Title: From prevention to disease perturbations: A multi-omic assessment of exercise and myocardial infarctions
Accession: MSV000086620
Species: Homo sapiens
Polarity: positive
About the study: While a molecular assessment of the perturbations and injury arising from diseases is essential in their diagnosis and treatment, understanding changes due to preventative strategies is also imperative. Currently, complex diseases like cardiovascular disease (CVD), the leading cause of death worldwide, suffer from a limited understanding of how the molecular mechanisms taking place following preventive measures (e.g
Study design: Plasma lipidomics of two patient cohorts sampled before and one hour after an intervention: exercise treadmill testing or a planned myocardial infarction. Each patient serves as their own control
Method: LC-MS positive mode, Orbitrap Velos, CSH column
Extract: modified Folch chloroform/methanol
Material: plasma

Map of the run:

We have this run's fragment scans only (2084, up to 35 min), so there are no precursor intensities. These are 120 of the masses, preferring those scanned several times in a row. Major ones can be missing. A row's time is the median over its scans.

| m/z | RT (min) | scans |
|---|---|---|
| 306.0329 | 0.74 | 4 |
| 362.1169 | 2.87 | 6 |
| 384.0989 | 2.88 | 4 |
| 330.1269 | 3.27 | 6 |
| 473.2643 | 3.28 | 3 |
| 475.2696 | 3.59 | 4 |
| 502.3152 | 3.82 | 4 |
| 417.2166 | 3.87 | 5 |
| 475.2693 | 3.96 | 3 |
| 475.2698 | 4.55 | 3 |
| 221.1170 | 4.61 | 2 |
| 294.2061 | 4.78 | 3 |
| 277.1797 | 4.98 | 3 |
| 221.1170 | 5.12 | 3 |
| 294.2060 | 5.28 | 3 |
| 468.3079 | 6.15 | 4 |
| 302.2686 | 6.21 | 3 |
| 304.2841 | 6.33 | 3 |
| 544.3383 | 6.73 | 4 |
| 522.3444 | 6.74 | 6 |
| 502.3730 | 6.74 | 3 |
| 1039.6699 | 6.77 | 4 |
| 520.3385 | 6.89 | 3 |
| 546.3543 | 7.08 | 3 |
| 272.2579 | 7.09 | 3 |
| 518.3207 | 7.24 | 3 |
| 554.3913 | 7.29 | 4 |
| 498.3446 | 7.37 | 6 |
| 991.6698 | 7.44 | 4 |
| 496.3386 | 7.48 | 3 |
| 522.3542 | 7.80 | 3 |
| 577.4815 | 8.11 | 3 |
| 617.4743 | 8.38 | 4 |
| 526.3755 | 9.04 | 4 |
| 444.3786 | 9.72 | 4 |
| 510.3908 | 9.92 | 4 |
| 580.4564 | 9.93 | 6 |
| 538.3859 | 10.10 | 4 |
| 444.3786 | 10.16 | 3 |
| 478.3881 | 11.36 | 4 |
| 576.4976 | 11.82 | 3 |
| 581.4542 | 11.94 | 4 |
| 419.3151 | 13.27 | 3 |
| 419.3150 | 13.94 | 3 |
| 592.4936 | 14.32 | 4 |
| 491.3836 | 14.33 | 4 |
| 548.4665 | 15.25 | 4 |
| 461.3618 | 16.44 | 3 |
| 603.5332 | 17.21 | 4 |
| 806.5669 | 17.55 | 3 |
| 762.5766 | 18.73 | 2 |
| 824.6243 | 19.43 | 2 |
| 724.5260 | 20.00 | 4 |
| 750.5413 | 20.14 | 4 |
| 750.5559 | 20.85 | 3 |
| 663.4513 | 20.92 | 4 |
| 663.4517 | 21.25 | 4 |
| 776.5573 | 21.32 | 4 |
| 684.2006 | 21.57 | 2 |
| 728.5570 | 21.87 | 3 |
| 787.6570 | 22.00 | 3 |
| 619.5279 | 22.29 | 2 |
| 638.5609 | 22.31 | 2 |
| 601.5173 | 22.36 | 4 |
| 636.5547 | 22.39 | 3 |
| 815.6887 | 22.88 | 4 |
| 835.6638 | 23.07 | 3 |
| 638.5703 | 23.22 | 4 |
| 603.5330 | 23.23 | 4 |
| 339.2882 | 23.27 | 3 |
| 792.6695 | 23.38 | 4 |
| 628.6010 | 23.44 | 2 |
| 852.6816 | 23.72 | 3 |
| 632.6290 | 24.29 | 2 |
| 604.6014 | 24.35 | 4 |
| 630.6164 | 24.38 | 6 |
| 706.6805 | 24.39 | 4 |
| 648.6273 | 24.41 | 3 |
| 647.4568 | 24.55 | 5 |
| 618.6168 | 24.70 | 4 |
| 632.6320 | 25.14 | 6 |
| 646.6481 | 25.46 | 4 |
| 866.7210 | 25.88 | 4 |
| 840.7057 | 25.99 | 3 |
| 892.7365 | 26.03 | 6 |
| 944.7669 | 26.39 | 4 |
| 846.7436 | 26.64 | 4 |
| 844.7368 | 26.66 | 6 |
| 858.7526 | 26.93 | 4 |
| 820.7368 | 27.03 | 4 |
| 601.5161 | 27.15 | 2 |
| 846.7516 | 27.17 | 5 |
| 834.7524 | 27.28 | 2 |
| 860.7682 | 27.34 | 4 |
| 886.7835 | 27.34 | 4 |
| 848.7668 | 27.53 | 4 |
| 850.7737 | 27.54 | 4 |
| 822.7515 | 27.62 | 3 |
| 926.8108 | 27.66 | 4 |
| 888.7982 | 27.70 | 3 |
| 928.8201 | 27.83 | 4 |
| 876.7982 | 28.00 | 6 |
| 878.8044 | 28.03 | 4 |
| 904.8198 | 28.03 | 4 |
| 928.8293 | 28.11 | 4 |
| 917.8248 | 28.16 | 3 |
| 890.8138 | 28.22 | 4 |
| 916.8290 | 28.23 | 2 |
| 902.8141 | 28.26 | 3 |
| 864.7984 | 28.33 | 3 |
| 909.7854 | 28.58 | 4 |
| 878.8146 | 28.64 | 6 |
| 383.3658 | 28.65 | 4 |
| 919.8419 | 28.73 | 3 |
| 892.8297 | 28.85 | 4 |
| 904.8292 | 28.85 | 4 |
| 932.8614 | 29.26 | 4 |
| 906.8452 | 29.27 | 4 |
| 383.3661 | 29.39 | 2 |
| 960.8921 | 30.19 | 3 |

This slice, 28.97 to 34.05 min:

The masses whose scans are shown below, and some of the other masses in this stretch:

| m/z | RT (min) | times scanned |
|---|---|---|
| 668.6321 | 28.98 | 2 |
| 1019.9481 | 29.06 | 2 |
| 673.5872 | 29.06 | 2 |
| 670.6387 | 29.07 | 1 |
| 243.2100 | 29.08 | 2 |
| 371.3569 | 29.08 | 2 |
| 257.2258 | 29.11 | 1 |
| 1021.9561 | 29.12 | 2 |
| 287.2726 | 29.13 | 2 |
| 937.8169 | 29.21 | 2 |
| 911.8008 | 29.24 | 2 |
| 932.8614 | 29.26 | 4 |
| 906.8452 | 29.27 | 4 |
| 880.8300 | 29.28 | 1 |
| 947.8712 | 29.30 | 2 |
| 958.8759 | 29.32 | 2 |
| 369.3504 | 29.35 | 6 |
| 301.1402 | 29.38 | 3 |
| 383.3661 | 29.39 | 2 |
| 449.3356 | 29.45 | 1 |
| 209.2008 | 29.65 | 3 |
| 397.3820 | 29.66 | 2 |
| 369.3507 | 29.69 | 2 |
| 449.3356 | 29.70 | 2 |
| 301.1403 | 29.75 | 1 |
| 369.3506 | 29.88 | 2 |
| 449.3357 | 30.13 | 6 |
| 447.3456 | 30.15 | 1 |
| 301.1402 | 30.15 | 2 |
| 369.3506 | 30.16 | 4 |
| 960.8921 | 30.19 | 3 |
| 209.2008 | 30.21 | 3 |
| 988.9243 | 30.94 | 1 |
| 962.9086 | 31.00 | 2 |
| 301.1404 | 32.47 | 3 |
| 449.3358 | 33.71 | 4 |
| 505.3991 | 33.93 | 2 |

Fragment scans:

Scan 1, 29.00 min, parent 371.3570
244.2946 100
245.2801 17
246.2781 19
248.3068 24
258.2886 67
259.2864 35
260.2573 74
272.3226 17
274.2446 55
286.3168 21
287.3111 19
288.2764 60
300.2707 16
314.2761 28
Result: Tentative composition C27H45+. What was isolated is the M+2 isotope of that ion.

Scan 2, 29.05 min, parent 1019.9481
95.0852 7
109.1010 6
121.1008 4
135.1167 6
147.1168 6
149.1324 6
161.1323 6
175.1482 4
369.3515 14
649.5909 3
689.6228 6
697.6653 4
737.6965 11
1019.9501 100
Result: C72H123O2+; most likely C72H122O2 as [M+H]+. No structure assigned. A better scan would help confirm this. (p = 0.71).
Structure candidates for C72H122O2 [M+H]+, most likely first: 25% CC(C)CCCC(C)C1CCC2C3CC=C4CC(CCCCCCCCC=CCCCCCCCC(=O)OC5CCC6(C)C(=CCC7C6CCC6(C)C(C(C)CCCC(C)C)CCC76)C5)CCC4(C)C3CCC12C; 75% not listed
Fragment ions: m/z 95.0852 C7H11+; m/z 109.1010 C8H13+; m/z 121.1008 C9H13+; m/z 135.1167 C10H15+; m/z 147.1168 C11H15+; m/z 149.1324 C11H17+; m/z 161.1323 C12H17+; m/z 175.1482 C13H19+; m/z 369.3515 C27H45+; m/z 649.5909 C45H77O2+; m/z 689.6228 C48H81O2+; m/z 697.6653 C51H85+; m/z 737.6965 C54H89+; m/z 1019.9501 C72H123O2+ (precursor)

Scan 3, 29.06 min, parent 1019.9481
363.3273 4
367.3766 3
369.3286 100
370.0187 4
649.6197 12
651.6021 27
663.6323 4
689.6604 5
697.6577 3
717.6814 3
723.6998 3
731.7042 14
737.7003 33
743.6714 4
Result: Tentative composition C72H123O2+. A better scan would help confirm this. Much of the strong signal is not assigned to this ion.

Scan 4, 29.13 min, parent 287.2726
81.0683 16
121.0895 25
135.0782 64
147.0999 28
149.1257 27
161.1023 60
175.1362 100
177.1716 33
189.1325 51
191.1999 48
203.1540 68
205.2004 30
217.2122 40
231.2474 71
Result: Composition C21H35+; not identified further. A better scan would help confirm this. Much of the strong signal is not assigned to this ion.

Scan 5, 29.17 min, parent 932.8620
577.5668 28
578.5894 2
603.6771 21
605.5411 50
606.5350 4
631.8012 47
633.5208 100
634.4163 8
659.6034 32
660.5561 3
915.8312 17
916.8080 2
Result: Composition C59H114NO6+; not identified further.

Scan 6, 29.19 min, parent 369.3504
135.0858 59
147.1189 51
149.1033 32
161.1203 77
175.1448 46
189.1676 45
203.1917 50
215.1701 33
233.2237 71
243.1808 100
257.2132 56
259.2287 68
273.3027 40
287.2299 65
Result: Tentative composition C27H45+. A better scan would help confirm this. Much of the strong signal is not assigned to this ion.

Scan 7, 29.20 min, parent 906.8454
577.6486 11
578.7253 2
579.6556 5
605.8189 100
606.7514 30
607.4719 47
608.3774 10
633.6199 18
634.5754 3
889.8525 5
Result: Tentative composition C57H112NO6+.

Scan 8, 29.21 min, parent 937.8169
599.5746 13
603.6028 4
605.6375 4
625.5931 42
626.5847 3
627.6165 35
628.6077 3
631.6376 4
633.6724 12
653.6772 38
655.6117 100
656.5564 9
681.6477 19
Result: Composition C59H110NaO6+; not identified further. A better scan would help confirm this.

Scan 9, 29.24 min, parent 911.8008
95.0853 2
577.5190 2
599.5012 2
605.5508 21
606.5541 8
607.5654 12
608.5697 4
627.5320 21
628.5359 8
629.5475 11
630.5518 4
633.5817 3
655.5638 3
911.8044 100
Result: C57H108NaO6+; most likely C57H108O6 as [M+Na]+. No structure assigned. (p = 0.87).
Fragment ions: m/z 95.0853 C7H11+; m/z 577.5190 C37H69O4+; m/z 599.5012 C37H68NaO4+; m/z 605.5508 C39H73O4+; m/z 627.5320 C39H72NaO4+; m/z 633.5817 C41H77O4+; m/z 655.5638 C41H76NaO4+; m/z 911.8044 C57H108NaO6+ (precursor)

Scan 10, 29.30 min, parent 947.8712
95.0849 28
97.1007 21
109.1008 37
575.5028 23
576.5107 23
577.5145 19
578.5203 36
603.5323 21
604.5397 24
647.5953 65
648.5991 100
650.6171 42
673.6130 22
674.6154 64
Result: Tentative composition C59H115N2O6+. A better scan would help confirm this. (p = 0.78).
Fragment ions: m/z 95.0849 C7H11+; m/z 97.1007 C7H13+; m/z 109.1008 C8H13+; m/z 575.5028 C37H67O4+; m/z 576.5107 C37H68O4+•; m/z 577.5145 C32H69N2O6+; m/z 673.6130 C44H81O4+

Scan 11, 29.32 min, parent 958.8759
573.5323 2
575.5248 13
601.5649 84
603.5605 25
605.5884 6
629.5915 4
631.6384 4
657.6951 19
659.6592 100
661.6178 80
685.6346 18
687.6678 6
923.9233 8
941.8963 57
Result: Tentative composition C61H116NO6+. (p = 0.51).
Fragment ions: m/z 575.5248 C34H71O6+; m/z 605.5884 C40H77O3+; m/z 631.6384 C43H83O2+; m/z 685.6346 C42H85O6+

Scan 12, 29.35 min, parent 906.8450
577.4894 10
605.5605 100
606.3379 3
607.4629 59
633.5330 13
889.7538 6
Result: Elutes with scan 9, and together they fit one molecule, C57H108O6, as [M+Na]+ there and [M+NH4]+ here. That would make the ion C57H112NO6+.

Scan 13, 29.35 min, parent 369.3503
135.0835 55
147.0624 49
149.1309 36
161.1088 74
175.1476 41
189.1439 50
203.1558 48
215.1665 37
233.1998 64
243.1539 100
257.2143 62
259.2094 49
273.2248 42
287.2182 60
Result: Tentative composition C27H45+. A better scan would help confirm this. Much of the strong signal is not assigned to this ion.

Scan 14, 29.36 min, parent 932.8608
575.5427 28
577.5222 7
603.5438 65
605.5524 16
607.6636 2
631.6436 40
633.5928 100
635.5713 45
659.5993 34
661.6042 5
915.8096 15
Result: Composition C59H114NO6+; not identified further.

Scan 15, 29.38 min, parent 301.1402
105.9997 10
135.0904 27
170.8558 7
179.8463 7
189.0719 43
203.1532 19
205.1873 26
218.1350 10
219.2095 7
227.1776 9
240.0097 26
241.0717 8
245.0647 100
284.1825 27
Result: Tentative composition C16H22NaO4+. A better scan would help confirm this. Much of the strong signal is not assigned to this ion.

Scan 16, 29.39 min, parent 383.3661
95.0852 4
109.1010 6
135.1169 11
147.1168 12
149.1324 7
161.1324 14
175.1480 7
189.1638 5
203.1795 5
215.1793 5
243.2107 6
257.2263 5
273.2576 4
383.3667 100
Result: Composition C28H47+; not identified further. (p = 1.00).
Fragment ions: m/z 95.0852 C7H11+; m/z 109.1010 C8H13+; m/z 135.1169 C10H15+; m/z 147.1168 C11H15+; m/z 149.1324 C11H17+; m/z 161.1324 C12H17+; m/z 175.1480 C13H19+; m/z 189.1638 C14H21+; m/z 203.1795 C15H23+; m/z 215.1793 C16H23+; m/z 243.2107 C18H27+; m/z 257.2263 C19H29+; m/z 273.2576 C20H33+; m/z 383.3667 C28H47+ (precursor)

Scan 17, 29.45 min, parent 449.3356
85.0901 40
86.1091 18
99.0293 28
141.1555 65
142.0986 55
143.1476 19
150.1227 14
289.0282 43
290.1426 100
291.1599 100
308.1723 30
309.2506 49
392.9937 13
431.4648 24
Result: Tentative composition C26H45N2O4+. A better scan would help confirm this.

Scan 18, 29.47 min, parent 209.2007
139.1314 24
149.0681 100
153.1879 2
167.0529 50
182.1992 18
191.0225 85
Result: Composition C13H25N2+; not identified further. A better scan would help confirm this. Much of the strong signal is not assigned to this ion.

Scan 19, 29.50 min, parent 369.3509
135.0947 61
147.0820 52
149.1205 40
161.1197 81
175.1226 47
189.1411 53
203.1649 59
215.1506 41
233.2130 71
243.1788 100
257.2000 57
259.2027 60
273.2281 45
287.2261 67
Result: Composition C27H45+; not identified further. A better scan would help confirm this. Much of the strong signal is not assigned to this ion.

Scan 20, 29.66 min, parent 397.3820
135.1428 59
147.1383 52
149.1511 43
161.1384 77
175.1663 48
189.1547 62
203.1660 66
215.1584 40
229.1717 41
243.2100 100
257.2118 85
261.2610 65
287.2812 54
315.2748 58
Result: Tentative composition C29H49+. Much of the strong signal is not assigned to this ion.

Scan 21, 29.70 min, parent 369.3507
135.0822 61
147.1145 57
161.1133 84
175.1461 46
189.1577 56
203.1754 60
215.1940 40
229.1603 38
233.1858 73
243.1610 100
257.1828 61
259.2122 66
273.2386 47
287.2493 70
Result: Composition C27H45+; not identified further. A better scan would help confirm this. Much of the strong signal is not assigned to this ion.

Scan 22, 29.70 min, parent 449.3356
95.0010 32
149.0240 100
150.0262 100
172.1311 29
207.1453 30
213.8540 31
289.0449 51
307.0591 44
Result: Tentative composition C26H45N2O4+. A better scan would help confirm this.

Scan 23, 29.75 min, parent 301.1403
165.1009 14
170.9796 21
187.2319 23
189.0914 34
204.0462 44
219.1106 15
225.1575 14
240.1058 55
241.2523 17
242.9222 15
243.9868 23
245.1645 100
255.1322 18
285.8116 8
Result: Tentative composition C16H22NaO4+. A better scan would help confirm this.

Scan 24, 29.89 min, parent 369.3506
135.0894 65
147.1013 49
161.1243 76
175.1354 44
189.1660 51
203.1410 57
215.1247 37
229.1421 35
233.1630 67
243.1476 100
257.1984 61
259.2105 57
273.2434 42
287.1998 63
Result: Tentative composition C27H45+. A better scan would help confirm this. Much of the strong signal is not assigned to this ion.

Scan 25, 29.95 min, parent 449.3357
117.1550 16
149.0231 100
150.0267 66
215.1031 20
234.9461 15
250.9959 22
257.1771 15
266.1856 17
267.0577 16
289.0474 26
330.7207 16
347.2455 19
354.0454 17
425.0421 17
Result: Tentative composition C26H45N2O4+. A better scan would help confirm this.

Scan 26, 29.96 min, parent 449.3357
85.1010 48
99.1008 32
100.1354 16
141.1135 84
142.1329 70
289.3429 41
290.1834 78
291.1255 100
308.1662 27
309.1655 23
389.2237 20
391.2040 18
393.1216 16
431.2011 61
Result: Tentative composition C26H45N2O4+. A better scan would help confirm this. Much of the strong signal is not assigned to this ion.

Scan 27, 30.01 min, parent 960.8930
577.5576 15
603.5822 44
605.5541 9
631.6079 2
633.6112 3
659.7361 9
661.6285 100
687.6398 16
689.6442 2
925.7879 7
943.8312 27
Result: Tentative composition C61H118NO6+.

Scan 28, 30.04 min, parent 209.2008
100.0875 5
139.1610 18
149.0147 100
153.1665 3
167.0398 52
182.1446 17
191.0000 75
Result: Composition C13H25N2+; not identified further. A better scan would help confirm this. Much of the strong signal is not assigned to this ion.

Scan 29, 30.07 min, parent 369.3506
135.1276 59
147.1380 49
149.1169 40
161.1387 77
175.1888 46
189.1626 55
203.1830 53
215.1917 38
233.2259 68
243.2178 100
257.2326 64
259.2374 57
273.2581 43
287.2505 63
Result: Tentative composition C27H45+. A better scan would help confirm this. Much of the strong signal is not assigned to this ion.

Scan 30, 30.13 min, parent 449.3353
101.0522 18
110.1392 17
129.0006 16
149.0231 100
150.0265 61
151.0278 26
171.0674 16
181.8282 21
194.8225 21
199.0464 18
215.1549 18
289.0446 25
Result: Tentative composition C26H45N2O4+. A better scan would help confirm this.

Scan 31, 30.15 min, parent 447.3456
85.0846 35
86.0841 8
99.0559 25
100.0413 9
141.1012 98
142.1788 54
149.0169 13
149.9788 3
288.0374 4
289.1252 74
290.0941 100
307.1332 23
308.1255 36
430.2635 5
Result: Tentative composition C28H47O4+. A better scan would help confirm this. Much of the strong signal is not assigned to this ion.

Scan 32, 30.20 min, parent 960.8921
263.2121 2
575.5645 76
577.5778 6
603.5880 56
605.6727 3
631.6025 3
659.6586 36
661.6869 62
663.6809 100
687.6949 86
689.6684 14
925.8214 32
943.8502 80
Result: Tentative composition C61H118NO6+.

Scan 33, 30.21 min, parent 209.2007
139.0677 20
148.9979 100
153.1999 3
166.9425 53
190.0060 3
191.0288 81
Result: Composition C13H25N2+; not identified further. A better scan would help confirm this. Much of the strong signal is not assigned to this ion.

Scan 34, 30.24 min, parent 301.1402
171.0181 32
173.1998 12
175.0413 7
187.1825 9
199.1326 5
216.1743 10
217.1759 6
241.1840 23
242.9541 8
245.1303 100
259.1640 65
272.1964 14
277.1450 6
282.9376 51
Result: Tentative composition C16H22NaO4+. A better scan would help confirm this.

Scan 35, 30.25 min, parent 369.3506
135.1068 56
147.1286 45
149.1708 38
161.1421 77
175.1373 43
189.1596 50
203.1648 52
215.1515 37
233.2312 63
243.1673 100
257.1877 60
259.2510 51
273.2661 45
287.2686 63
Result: Composition C27H45+; not identified further. A better scan would help confirm this. Much of the strong signal is not assigned to this ion.

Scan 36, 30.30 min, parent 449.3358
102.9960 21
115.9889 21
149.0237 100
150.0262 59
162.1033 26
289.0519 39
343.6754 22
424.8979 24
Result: Tentative composition C26H45N2O4+.

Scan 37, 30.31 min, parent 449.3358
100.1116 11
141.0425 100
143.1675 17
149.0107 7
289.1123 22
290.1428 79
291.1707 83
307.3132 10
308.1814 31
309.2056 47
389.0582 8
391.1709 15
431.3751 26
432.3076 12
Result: Tentative composition C26H45N2O4+. (p = 0.79).
Fragment ions: m/z 100.1116 C6H14N+; m/z 141.0425 C6H7NO3+•; m/z 291.1707 C16H23N2O3+; m/z 309.2056 C18H29O4+

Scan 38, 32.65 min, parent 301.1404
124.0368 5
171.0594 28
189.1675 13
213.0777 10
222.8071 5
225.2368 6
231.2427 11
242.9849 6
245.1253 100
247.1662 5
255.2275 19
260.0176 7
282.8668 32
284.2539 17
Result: Tentative composition C16H22NaO4+. A better scan would help confirm this.

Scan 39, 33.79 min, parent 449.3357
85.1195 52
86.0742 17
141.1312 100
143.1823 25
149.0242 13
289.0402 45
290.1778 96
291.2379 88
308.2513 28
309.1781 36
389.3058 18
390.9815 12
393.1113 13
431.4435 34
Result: Tentative composition C26H45N2O4+. A better scan would help confirm this.

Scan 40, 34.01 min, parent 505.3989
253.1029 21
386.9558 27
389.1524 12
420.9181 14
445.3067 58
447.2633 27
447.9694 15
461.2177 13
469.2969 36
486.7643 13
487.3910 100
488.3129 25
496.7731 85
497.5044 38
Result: Tentative composition C30H53N2O4+. Much of the strong signal is not assigned to this ion.

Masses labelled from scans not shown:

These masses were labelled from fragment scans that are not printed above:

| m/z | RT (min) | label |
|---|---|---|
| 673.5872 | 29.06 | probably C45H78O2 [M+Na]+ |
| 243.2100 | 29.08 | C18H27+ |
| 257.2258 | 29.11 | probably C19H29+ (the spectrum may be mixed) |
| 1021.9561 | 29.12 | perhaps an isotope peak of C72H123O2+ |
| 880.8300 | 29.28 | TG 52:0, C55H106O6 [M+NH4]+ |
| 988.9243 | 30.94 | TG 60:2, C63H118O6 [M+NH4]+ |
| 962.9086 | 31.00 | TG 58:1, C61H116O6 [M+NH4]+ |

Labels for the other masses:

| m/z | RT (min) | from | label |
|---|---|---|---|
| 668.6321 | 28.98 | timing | probably [M+NH4]+ of the molecule that gives 673.5872 (C45H78O2) |
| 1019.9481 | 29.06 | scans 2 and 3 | probably C72H122O2 [M+H]+ |
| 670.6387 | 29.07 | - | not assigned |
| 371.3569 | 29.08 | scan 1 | perhaps an isotope peak of C27H45+ |
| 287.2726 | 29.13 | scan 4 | probably C21H35+ (the spectrum may be mixed) |
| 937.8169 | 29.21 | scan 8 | probably C59H110NaO6+ |
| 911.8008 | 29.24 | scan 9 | probably C57H108O6 [M+Na]+ |
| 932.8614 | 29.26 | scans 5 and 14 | probably C59H114NO6+ |
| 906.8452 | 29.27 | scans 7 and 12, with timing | probably [M+NH4]+ of the molecule that gives 911.8008 (C57H108O6) |
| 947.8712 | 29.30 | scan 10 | tentatively C59H115N2O6+ |
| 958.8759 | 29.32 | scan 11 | tentatively C61H116NO6+ |
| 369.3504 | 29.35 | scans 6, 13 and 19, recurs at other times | tentatively C27H45+ (the spectrum may be mixed) (perhaps background, or a peak's tail) |
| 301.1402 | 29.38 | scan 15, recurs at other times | tentatively C16H22NaO4+ (the spectrum may be mixed) (perhaps background, or a peak's tail) |
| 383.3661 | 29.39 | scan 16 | C28H47+ |
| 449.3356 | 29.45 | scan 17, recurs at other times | tentatively C26H45N2O4+ (perhaps background, or a peak's tail) |
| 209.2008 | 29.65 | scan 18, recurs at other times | probably C13H25N2+ (the spectrum may be mixed) (perhaps background, or a peak's tail) |
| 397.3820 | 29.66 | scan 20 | tentatively C29H49+ (the spectrum may be mixed) |
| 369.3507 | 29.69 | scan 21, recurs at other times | probably C27H45+ (the spectrum may be mixed) (perhaps background, or a peak's tail) |
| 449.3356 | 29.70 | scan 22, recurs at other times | tentatively C26H45N2O4+ (perhaps background, or a peak's tail) |
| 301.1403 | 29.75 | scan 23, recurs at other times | tentatively C16H22NaO4+ (perhaps background, or a peak's tail) |
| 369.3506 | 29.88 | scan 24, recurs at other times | tentatively C27H45+ (the spectrum may be mixed) (perhaps background, or a peak's tail) |
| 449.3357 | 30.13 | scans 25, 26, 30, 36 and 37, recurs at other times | tentatively C26H45N2O4+ (perhaps background, or a peak's tail) |
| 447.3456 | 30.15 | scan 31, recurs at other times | tentatively C28H47O4+ (the spectrum may be mixed) (perhaps background, or a peak's tail) |
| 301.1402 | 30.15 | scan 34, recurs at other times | tentatively C16H22NaO4+ (perhaps background, or a peak's tail) |
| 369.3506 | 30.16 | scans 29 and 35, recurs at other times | tentatively C27H45+ (the spectrum may be mixed) (perhaps background, or a peak's tail) |
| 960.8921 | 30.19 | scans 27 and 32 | tentatively C61H118NO6+ |
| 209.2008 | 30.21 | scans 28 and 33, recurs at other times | probably C13H25N2+ (the spectrum may be mixed) (perhaps background, or a peak's tail) |
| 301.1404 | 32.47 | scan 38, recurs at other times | tentatively C16H22NaO4+ (perhaps background, or a peak's tail) |
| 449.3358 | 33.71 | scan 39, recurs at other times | tentatively C26H45N2O4+ (perhaps background, or a peak's tail) |
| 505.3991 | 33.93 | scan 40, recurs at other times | tentatively C30H53N2O4+ (the spectrum may be mixed) (perhaps background, or a peak's tail) |

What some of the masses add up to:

- At 29.06 min, 2 masses probably come from one molecule, C45H78O2: 673.5872 [M+Na]+ and 668.6321 [M+NH4]+.
- At 29.24 min, 2 masses probably come from one molecule, C57H108O6: 911.8008 [M+Na]+ and 906.8452 [M+NH4]+.